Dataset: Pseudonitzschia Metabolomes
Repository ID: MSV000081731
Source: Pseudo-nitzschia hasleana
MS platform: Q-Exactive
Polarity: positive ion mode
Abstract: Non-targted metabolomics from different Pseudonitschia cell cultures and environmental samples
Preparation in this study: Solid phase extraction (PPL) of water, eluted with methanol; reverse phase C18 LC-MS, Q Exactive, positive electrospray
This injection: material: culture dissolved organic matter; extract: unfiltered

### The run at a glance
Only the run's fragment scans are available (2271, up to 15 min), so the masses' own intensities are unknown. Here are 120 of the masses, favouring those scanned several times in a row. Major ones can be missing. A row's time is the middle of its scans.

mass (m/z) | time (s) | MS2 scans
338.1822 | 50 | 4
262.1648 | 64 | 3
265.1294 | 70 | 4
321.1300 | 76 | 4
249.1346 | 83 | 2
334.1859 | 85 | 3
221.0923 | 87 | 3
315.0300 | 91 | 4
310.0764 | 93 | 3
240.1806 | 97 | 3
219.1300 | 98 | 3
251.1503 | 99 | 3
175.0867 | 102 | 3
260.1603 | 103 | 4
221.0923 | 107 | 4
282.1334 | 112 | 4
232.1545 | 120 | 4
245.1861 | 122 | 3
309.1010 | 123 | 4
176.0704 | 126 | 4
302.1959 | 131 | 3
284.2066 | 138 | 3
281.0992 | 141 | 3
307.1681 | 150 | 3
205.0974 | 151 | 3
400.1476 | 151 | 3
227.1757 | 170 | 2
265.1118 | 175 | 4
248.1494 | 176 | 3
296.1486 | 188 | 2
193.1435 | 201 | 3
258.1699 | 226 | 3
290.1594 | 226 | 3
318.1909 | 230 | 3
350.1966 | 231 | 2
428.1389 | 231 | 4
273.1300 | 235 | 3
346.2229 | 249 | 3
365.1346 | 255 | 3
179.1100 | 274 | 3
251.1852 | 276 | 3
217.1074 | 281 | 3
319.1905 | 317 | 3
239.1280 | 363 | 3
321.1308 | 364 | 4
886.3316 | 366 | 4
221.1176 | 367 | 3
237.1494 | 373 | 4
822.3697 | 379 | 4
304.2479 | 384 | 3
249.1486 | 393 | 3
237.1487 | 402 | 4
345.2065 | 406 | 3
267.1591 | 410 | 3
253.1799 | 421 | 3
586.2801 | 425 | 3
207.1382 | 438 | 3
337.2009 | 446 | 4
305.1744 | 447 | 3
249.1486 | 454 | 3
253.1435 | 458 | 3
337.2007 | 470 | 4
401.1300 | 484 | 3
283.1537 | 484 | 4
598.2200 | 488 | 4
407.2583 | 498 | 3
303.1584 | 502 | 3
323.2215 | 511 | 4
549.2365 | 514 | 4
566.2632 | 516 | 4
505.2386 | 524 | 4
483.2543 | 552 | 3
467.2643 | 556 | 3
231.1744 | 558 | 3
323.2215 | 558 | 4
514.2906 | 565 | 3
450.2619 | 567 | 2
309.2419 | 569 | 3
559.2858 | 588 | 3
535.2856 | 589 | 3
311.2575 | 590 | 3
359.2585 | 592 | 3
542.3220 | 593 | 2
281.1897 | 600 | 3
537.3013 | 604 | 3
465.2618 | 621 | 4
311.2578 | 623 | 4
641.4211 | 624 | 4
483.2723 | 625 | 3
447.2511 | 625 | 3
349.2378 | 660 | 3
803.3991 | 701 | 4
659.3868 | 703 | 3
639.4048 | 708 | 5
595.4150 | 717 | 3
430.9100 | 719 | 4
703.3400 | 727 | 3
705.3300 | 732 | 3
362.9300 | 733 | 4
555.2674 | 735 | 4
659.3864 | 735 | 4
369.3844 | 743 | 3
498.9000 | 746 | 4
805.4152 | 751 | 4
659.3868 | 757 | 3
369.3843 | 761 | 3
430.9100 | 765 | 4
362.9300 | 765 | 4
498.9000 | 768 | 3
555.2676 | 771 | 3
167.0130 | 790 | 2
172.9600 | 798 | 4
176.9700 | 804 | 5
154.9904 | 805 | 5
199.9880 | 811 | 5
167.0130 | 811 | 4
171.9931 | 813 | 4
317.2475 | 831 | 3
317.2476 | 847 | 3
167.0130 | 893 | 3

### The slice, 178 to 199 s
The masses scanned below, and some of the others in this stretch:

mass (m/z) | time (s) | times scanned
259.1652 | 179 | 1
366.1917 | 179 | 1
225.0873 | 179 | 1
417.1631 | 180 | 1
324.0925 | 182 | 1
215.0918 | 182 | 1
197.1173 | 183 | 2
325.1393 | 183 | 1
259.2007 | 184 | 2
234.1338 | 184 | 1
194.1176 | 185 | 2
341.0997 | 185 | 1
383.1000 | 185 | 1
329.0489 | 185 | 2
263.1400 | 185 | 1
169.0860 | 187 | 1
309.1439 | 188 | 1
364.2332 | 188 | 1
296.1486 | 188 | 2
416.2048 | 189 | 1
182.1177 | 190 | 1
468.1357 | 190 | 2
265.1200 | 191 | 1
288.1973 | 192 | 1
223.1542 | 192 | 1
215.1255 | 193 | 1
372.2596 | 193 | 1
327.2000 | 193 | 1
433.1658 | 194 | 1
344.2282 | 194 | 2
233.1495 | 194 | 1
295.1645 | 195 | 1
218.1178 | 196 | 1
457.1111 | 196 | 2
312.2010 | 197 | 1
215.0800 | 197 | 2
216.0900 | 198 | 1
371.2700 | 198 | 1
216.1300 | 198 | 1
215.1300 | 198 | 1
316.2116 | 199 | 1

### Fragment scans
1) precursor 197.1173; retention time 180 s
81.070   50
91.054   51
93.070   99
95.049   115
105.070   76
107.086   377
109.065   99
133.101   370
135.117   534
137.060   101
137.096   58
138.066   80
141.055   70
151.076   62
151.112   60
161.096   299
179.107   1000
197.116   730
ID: Level 2: Loliolide | C11H16O3 | [M+H]+ | CC12CC(O)CC(C)(C)C1=CC(=O)O2. Belongs to Benzofurans.
Peaks:
81.070 C6H9+
91.054 C7H7+
93.070 C7H9+
95.049 C6H7O+
105.070 C8H9+ (C3H8O3 lost)
107.086 C8H11+ (C3H6O3 lost)
109.065 C7H9O+ (C4H8O2 lost)
133.101 C10H13+ (CH2O2 + H2O lost)
135.117 C10H15+ (CH2O3 lost)
137.060 C8H9O2+ (C3H8O lost)
137.096 C9H13O+ (C2H4O2 lost)
151.076 C9H11O2+ (C2H6O lost)
151.112 C10H15O+ (CH2O2 lost)
161.096 C11H13O+ (2 H2O lost)
179.107 C11H15O2+ (H2O lost)
197.116 C11H17O3+ (precursor)

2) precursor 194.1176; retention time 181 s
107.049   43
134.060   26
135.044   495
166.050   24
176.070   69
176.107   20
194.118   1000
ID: Ion formula C11H16NO2+; adduct and structure open. Confidence 1.00.
Peaks:
107.049 C7H7O+ (C4H9NO lost)
134.060 C8H8NO+ (C3H8O lost)
135.044 C8H7O2+ (C3H9N lost)
176.107 C11H14NO+ (H2O lost)
194.118 C11H16NO2+ (precursor)

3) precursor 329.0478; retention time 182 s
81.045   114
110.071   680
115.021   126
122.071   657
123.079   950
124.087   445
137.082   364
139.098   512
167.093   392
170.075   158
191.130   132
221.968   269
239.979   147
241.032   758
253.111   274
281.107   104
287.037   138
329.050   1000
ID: Ion formula C11H14NaO10+; adduct and structure open. Another ion of the same compound would help confirm this.

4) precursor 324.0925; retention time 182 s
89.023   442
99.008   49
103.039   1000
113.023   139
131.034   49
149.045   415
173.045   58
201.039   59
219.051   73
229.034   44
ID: Ion formula C11H18NO10+; adduct and structure open. Confidence 0.99. Class: Carboxylic acids and derivatives.
Peaks:
89.023 C3H5O3+
99.008 C4H3O3+
103.039 C4H7O3+
113.023 C5H5O3+
131.034 C5H7O4+
149.045 C5H9O5+
173.045 C7H9O5+
201.039 C8H9O6+
219.051 C8H11O7+
229.034 C9H9O7+

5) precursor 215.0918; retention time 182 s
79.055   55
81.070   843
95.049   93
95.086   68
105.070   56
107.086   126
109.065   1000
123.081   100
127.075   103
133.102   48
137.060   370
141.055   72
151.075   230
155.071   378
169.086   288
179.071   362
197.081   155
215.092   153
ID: Likely formula C10H14O5 ([M+H]+, ion C10H15O5+). Confidence 0.87.
Peaks:
79.055 C6H7+
81.070 C6H9+
95.049 C6H7O+
95.086 C7H11+
105.070 C8H9+
107.086 C8H11+
109.065 C7H9O+
123.081 C8H11O+ (C2H4O4 lost)
127.075 C7H11O2+ (C3H4O3 lost)
137.060 C8H9O2+ (C2H6O3 lost)
141.055 C7H9O3+ (C3H6O2 lost)
151.075 C9H11O2+ (CH2O2 + H2O lost)
155.071 C8H11O3+ (C2H4O2 lost)
169.086 C9H13O3+ (CH2O2 lost)
179.071 C10H11O3+ (2 H2O lost)
197.081 C10H13O4+ (H2O lost)
215.092 C10H15O5+ (precursor)

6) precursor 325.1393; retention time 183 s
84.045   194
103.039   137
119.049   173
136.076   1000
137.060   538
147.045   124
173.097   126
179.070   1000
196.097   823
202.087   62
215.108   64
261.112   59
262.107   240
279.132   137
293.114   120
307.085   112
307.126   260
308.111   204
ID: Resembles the [M+H]+ spectrum of Glutamyltyrosine (NC(CCC(=O)NC(Cc1ccc(O)cc1)C(=O)O)C(=O)O, m/z 311.1238); the precursor differs by +CH2. (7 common, 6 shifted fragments) Ion C15H21N2O6+, neutral C15H20N2O6. The formula is firmer than the structure.
Peaks:
84.045 C4H6NO+
119.049 C8H7O+
136.076 C8H10NO+
137.060 C8H9O2+
147.045 C9H7O2+
179.070 C10H11O3+
196.097 C10H14NO3+
202.087 C12H12NO2+
262.107 C14H16NO4+ (CH5NO2 lost)
293.114 C14H17N2O5+ (CH4O lost)

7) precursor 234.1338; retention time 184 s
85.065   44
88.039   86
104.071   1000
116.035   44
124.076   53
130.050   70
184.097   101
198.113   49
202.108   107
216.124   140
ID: [M+H]+ of C10H19NO5; best candidate, uncertain: Methyl pantothenate, COC(=O)CCNC(=O)C(O)C(C)(C)CO. Confidence 0.64. Class: Carboxylic acids and derivatives.
Peaks:
85.065 C5H9O+
88.039 C3H6NO2+
104.071 C4H10NO2+
116.035 C4H6NO3+
124.076 C7H10NO+
130.050 C5H8NO3+
184.097 C9H14NO3+
198.113 C10H16NO3+ (2 H2O lost)
202.108 C9H16NO4+ (CH4O lost)
216.124 C10H18NO4+ (H2O lost)
Structure candidates for C10H19NO5 [M+H]+, most likely first:
Methyl pantothenate, COC(=O)CCNC(=O)C(O)C(C)(C)CO 0.64
none of these 0.36

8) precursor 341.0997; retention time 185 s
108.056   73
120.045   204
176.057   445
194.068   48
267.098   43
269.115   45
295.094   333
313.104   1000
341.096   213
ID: [M+H]+ of C15H12N6O4; best candidate, uncertain: Nc1nc2ncc(CN(C=O)c3ccc(C(=O)O)cc3)nc2c(=O)[nH]1. Confidence 0.55.
Peaks:
108.056 C5H6N3+
120.045 C7H6NO+
176.057 C7H6N5O+
194.068 C7H8N5O2+
269.115 C13H13N6O+ (C2O3 lost)
295.094 C14H11N6O2+ (CH2O2 lost)
313.104 C14H13N6O3+ (CO lost)
Structure candidates for C15H12N6O4 [M+H]+, most likely first:
Nc1nc2ncc(CN(C=O)c3ccc(C(=O)O)cc3)nc2c(=O)[nH]1 0.55
Nc1nc2ncc(CNc3ccc(C(=O)C(=O)O)cc3)nc2c(=O)[nH]1 0.05
none of these 0.40

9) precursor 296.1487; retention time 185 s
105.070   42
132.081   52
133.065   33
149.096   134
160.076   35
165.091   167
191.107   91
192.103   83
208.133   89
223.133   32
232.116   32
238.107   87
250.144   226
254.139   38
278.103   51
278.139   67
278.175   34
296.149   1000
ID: Likely formula C15H21NO5 ([M+H]+, ion C15H22NO5+). Confidence 0.89.
Peaks:
105.070 C8H9+
132.081 C9H10N+
133.065 C9H9O+
149.096 C10H13O+
160.076 C10H10NO+
165.091 C10H13O2+
191.107 C12H15O2+
192.103 C11H14NO2+
208.133 C12H18NO2+ (C3H4O3 lost)
223.133 C13H19O3+ (C2H3NO2 lost)
238.107 C12H16NO4+ (C3H6O lost)
250.144 C14H20NO3+ (CH2O2 lost)
254.139 C13H20NO4+ (C2H2O lost)
278.139 C15H20NO4+ (H2O lost)
296.149 C15H22NO5+ (precursor)

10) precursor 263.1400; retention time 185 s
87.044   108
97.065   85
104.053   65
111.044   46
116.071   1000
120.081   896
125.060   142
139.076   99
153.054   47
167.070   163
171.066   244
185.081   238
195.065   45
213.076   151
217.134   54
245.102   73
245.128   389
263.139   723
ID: Tentative composition C14H19N2O3+. This scan alone may not settle the call. Confidence 0.85.
Peaks:
87.044 C4H7O2+
97.065 C6H9O+
111.044 C6H7O2+
116.071 C5H10NO2+
120.081 C8H10N+
125.060 C7H9O2+
139.076 C8H11O2+
153.054 C8H9O3+
167.070 C9H11O3+ (C5H8N2 lost)
217.134 C13H17N2O+ (CH2O2 lost)
245.128 C14H17N2O2+ (H2O lost)
263.139 C14H19N2O3+ (precursor)

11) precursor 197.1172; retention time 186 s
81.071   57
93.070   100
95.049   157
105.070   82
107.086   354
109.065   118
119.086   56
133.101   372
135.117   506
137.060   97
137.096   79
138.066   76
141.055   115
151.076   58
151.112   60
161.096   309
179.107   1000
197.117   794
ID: Neutral formula C11H16O3 ([M+H]+); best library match Loliolide, SMILES CC1(C)CC(O)CC2(C)OC(=O)C=C12. (Organoheterocyclic compounds / Benzofurans).
Peaks:
81.071 C6H9+
93.070 C7H9+
95.049 C6H7O+
105.070 C8H9+ (C3H8O3 lost)
107.086 C8H11+ (C3H6O3 lost)
109.065 C7H9O+ (C4H8O2 lost)
119.086 C9H11+ (C2H6O3 lost)
133.101 C10H13+ (CH2O2 + H2O lost)
135.117 C10H15+ (CH2O3 lost)
137.060 C8H9O2+ (C3H8O lost)
137.096 C9H13O+ (C2H4O2 lost)
151.076 C9H11O2+ (C2H6O lost)
151.112 C10H15O+ (CH2O2 lost)
161.096 C11H13O+ (2 H2O lost)
179.107 C11H15O2+ (H2O lost)
197.117 C11H17O3+ (precursor)

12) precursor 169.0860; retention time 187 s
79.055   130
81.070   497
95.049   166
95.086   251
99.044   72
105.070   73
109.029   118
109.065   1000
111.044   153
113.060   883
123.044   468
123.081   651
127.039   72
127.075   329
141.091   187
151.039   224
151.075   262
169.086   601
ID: Ion formula C9H13O3+; adduct and structure open. Confidence 1.00.
Peaks:
79.055 C6H7+ (C3H6O3 lost)
81.070 C6H9+ (C3H4O3 lost)
95.049 C6H7O+ (C3H6O2 lost)
95.086 C7H11+ (C2H2O3 lost)
99.044 C5H7O2+ (C4H6O lost)
105.070 C8H9+ (CH2O2 + H2O lost)
109.029 C6H5O2+ (C3H8O lost)
109.065 C7H9O+ (C2H4O2 lost)
111.044 C6H7O2+ (C3H6O lost)
113.060 C6H9O2+ (C3H4O lost)
123.044 C7H7O2+ (C2H6O lost)
123.081 C8H11O+ (CH2O2 lost)
127.039 C6H7O3+ (C3H6 lost)
127.075 C7H11O2+ (C2H2O lost)
141.091 C8H13O2+ (CO lost)
151.075 C9H11O2+ (H2O lost)
169.086 C9H13O3+ (precursor)

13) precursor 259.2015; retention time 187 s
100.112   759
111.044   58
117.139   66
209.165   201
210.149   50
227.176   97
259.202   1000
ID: Likely formula C13H26N2O3 ([M+H]+, ion C13H27N2O3+). Confidence 0.99. Class: Fatty Acyls.
Peaks:
100.112 C6H14N+
111.044 C6H7O2+
117.139 C6H17N2+
209.165 C12H21N2O+
210.149 C12H20NO2+
227.176 C12H23N2O2+ (CH4O lost)
259.202 C13H27N2O3+ (precursor)
Structure candidates for C13H26N2O3 [M+H]+, most likely first:
methyl 6-(6-aminohexylamino)-6-oxohexanoate, COC(=O)CCCCC(=O)NCCCCCCN 0.45
7-(6-aminohexylamino)-7-oxoheptanoic acid, NCCCCCCNC(=O)CCCCCC(=O)O 0.18
none of these 0.37

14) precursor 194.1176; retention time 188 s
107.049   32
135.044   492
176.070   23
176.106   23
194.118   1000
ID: Ion formula C11H16NO2+; adduct and structure open. Confidence 1.00.
Peaks:
107.049 C7H7O+ (C4H9NO lost)
135.044 C8H7O2+ (C3H9N lost)
176.106 C11H14NO+ (H2O lost)
194.118 C11H16NO2+ (precursor)

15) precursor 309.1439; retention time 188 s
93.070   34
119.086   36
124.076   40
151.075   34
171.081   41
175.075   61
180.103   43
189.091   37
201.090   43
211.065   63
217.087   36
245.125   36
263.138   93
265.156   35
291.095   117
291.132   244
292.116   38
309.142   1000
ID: Precursor loses H2O to 291.132, CH2O2 to 263.138. Fragments with one fitting formula: 124.076 C7H10NO+, 119.086 C9H11+, 93.070 C7H9+. Formula: undetermined. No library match.

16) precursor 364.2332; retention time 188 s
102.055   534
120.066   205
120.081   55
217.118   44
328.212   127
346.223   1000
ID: Likely formula C17H33NO7 ([M+H]+, ion C17H34NO7+). Confidence 0.72.
Peaks:
102.055 C4H8NO2+
120.066 C4H10NO3+
120.081 C8H10N+
328.212 C17H30NO5+ (2 H2O lost)
346.223 C17H32NO6+ (H2O lost)

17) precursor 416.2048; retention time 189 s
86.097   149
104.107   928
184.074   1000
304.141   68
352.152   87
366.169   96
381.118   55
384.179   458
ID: Tentative composition C16H35NO9P+. Confidence 0.75.
Peaks:
86.097 C5H12N+
104.107 C5H14NO+
184.074 C5H15NO4P+
352.152 C14H27NO7P+
366.169 C15H29NO7P+
384.179 C15H31NO8P+ (CH4O lost)

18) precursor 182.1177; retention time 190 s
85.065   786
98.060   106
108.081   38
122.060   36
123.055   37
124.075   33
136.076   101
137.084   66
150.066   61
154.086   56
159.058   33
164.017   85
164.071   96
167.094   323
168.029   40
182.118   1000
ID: Ion formula C10H16NO2+; adduct and structure open. Confidence 0.99.
Peaks:
85.065 C5H9O+ (C5H7NO lost)
98.060 C5H8NO+ (C5H8O lost)
108.081 C7H10N+ (C3H6O2 lost)
122.060 C7H8NO+ (C3H8O lost)
124.075 C7H10NO+ (C3H6O lost)
136.076 C8H10NO+ (C2H6O lost)
154.086 C8H12NO2+ (C2H4 lost)
167.094 C9H13NO2+•
182.118 C10H16NO2+ (precursor)

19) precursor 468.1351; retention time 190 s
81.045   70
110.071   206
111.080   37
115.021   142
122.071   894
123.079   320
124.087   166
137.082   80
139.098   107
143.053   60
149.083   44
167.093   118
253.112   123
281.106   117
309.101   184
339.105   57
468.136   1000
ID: Fragments with one fitting formula: 167.093 C7H11N4O+, 139.098 C6H11N4+, 137.082 C6H9N4+, 124.087 C6H10N3+, 122.071 C6H8N3+, 110.071 C5H8N3+, 81.045 C4H5N2+. Possible markers: 110.071 (histidine immonium). Formula: undetermined. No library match.

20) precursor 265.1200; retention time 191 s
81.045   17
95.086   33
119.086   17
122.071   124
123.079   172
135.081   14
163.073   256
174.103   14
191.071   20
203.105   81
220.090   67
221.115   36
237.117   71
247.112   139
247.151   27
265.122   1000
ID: Fragments with one fitting formula: 135.081 C9H11O+, 122.071 C6H8N3+, 119.086 C9H11+, 95.086 C7H11+, 81.045 C4H5N2+. Formula: undetermined. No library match.

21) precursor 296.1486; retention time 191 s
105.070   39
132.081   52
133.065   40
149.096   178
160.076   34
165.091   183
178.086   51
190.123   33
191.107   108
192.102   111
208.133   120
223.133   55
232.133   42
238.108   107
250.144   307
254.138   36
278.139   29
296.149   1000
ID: Likely formula C15H21NO5 ([M+H]+, ion C15H22NO5+). Confidence 0.90.
Peaks:
105.070 C8H9+
132.081 C9H10N+
133.065 C9H9O+
149.096 C10H13O+
160.076 C10H10NO+
165.091 C10H13O2+
178.086 C10H12NO2+
190.123 C12H16NO+
191.107 C12H15O2+
192.102 C11H14NO2+
208.133 C12H18NO2+ (C3H4O3 lost)
223.133 C13H19O3+ (C2H3NO2 lost)
232.133 C14H18NO2+ (CH2O2 + H2O lost)
238.108 C12H16NO4+ (C3H6O lost)
250.144 C14H20NO3+ (CH2O2 lost)
254.138 C13H20NO4+ (C2H2O lost)
278.139 C15H20NO4+ (H2O lost)
296.149 C15H22NO5+ (precursor)

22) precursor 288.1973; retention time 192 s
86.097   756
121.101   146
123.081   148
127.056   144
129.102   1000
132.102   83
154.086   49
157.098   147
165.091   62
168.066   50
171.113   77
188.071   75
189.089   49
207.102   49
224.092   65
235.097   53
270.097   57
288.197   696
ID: Fragments with one fitting formula: 132.102 C6H14NO2+, 123.081 C8H11O+, 121.101 C9H13+, 86.097 C5H12N+. Possible markers: 86.097 (leucine or isoleucine immonium). Formula: undetermined. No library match.

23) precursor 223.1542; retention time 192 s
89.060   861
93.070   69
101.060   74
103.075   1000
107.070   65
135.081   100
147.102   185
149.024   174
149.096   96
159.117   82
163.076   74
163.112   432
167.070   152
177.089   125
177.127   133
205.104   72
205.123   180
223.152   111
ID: Tentatively Tetraglyme, COCCOCCOCCOCCOC or a related isomer (C10H22O5, [M+H]+). Confidence 0.67.
Peaks:
89.060 C4H9O2+
93.070 C7H9+
101.060 C5H9O2+
103.075 C5H11O2+
107.070 C4H11O3+
135.081 C9H11O+
147.102 C7H15O3+ (C3H8O2 lost)
223.152 C10H23O5+ (precursor)
Structure candidates for C10H22O5 [M+H]+, most likely first:
Tetraglyme, COCCOCCOCCOCCOC 0.19
none of these 0.81

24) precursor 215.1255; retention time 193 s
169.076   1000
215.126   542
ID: Ion formula C9H20NaO4+; adduct and structure open. Another ion of the same compound would help confirm this.

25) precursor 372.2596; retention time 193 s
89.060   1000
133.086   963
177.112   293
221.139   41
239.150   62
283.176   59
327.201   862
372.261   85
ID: Likely formula C16H34O8 ([M+NH4]+, ion C16H38NO8+). Confidence 0.96. Class: Organooxygen compounds.
Peaks:
89.060 C4H9O2+
133.086 C6H13O3+
177.112 C8H17O4+
239.150 C10H23O6+
283.176 C12H27O7+ (C4H11NO lost)
327.201 C14H31O8+ (C2H7N lost)
372.261 C16H38NO8+ (precursor)
Structure candidates for C16H34O8 [M+NH4]+, most likely first:
CCOCCOCCOCCOCCOCCOCCOCCO 0.20
none of these 0.80

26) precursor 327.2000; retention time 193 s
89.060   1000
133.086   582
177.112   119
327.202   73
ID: [M+H]+ of C14H30O8: heptaethylene glycol, OCCOCCOCCOCCOCCOCCOCCO. Confidence 0.98. Class: Organooxygen compounds.
Peaks:
89.060 C4H9O2+ (*CCOCCO)
133.086 C6H13O3+ (*CCOCCOCCO)
177.112 C8H17O4+ (*CCOCCOCCOCCO)
327.202 C14H31O8+ (precursor)
Structure candidates for C14H30O8 [M+H]+, most likely first:
heptaethylene glycol, OCCOCCOCCOCCOCCOCCOCCO 0.98
none of these 0.02

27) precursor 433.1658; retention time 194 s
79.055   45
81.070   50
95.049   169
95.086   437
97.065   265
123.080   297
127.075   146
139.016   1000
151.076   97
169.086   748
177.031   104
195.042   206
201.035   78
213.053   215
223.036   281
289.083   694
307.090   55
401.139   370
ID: Precursor loses CH4O to 401.139. Fragments with one fitting formula: 151.076 C9H11O2+, 127.075 C7H11O2+, 123.080 C8H11O+, 97.065 C6H9O+, 95.086 C7H11+, 95.049 C6H7O+. Formula: undetermined. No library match.

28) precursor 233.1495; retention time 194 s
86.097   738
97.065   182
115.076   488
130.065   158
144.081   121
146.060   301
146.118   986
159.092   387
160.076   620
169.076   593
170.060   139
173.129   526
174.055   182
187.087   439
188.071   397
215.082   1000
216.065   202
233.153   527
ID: Precursor loses C2H4O2 to 173.129. Fragments with one fitting formula: 173.129 C8H17N2O2+, 146.118 C7H16NO2+, 115.076 C6H11O2+, 97.065 C6H9O+, 86.097 C5H12N+. Possible markers: 86.097 (leucine or isoleucine immonium). Formula: undetermined. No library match.

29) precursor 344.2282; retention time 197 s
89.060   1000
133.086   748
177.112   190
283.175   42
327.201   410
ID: [M+NH4]+ of C14H30O8: heptaethylene glycol, OCCOCCOCCOCCOCCOCCOCCO. Confidence 0.96. Class: Organooxygen compounds.
Peaks:
89.060 C4H9O2+ (*CCOCCO)
133.086 C6H13O3+ (*CCOCCOCCO)
177.112 C8H17O4+ (*CCOCCOCCOCCO)
283.175 C12H27O7+ (*OCCOCCOCCOCCOCCOCCO)
327.201 C14H31O8+ (NH3 lost)
Structure candidates for C14H30O8 [M+NH4]+, most likely first:
heptaethylene glycol, OCCOCCOCCOCCOCCOCCOCCO 0.96
none of these 0.04

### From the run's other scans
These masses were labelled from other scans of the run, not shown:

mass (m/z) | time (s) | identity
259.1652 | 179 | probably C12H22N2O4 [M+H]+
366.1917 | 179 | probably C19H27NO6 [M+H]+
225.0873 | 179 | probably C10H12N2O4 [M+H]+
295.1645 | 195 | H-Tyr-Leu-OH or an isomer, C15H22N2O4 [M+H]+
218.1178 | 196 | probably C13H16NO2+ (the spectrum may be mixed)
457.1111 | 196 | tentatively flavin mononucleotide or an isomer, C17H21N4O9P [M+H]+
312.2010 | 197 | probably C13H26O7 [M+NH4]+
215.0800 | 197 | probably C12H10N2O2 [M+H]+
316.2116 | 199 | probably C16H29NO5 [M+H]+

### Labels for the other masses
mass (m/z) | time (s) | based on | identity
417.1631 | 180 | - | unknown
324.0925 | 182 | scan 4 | C11H18NO10+
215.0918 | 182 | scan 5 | probably C10H14O5 [M+H]+
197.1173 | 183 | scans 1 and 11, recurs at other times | putatively Loliolide, C11H16O3 [M+H]+ (perhaps background, or a peak's tail)
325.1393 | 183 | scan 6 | probably C15H20N2O6 [M+H]+
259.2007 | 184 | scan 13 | probably C13H26N2O3 [M+H]+
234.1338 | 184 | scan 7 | tentatively Methyl pantothenate, C10H19NO5 [M+H]+
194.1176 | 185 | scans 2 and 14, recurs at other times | C11H16NO2+ (perhaps background, or a peak's tail)
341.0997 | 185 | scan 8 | tentatively Nc1nc2ncc(CN(C=O)c3ccc(C(=O)O)cc3)nc2c(=O)[nH]1, C15H12N6O4 [M+H]+
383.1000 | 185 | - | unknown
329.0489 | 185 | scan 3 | probably C11H14NaO10+
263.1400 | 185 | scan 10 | tentatively C14H19N2O3+
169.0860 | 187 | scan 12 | C9H13O3+
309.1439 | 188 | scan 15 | unknown
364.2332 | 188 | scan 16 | probably C17H33NO7 [M+H]+
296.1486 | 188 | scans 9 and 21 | probably C15H21NO5 [M+H]+
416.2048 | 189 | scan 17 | tentatively C16H35NO9P+
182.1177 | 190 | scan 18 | C10H16NO2+
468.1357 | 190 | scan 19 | unknown
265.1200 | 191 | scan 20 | unknown
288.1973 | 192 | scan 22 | unknown
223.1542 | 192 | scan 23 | tentatively Tetraglyme or an isomer, C10H22O5 [M+H]+, usually a lab contaminant
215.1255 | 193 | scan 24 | probably C9H20NaO4+
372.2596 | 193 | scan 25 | probably C16H34O8 [M+NH4]+, in a PEG-type series, so probably a contaminant
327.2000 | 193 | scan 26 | heptaethylene glycol, C14H30O8 [M+H]+, usually a lab contaminant
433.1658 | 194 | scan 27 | unknown
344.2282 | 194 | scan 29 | heptaethylene glycol, C14H30O8 [M+NH4]+, usually a lab contaminant
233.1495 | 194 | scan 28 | unknown
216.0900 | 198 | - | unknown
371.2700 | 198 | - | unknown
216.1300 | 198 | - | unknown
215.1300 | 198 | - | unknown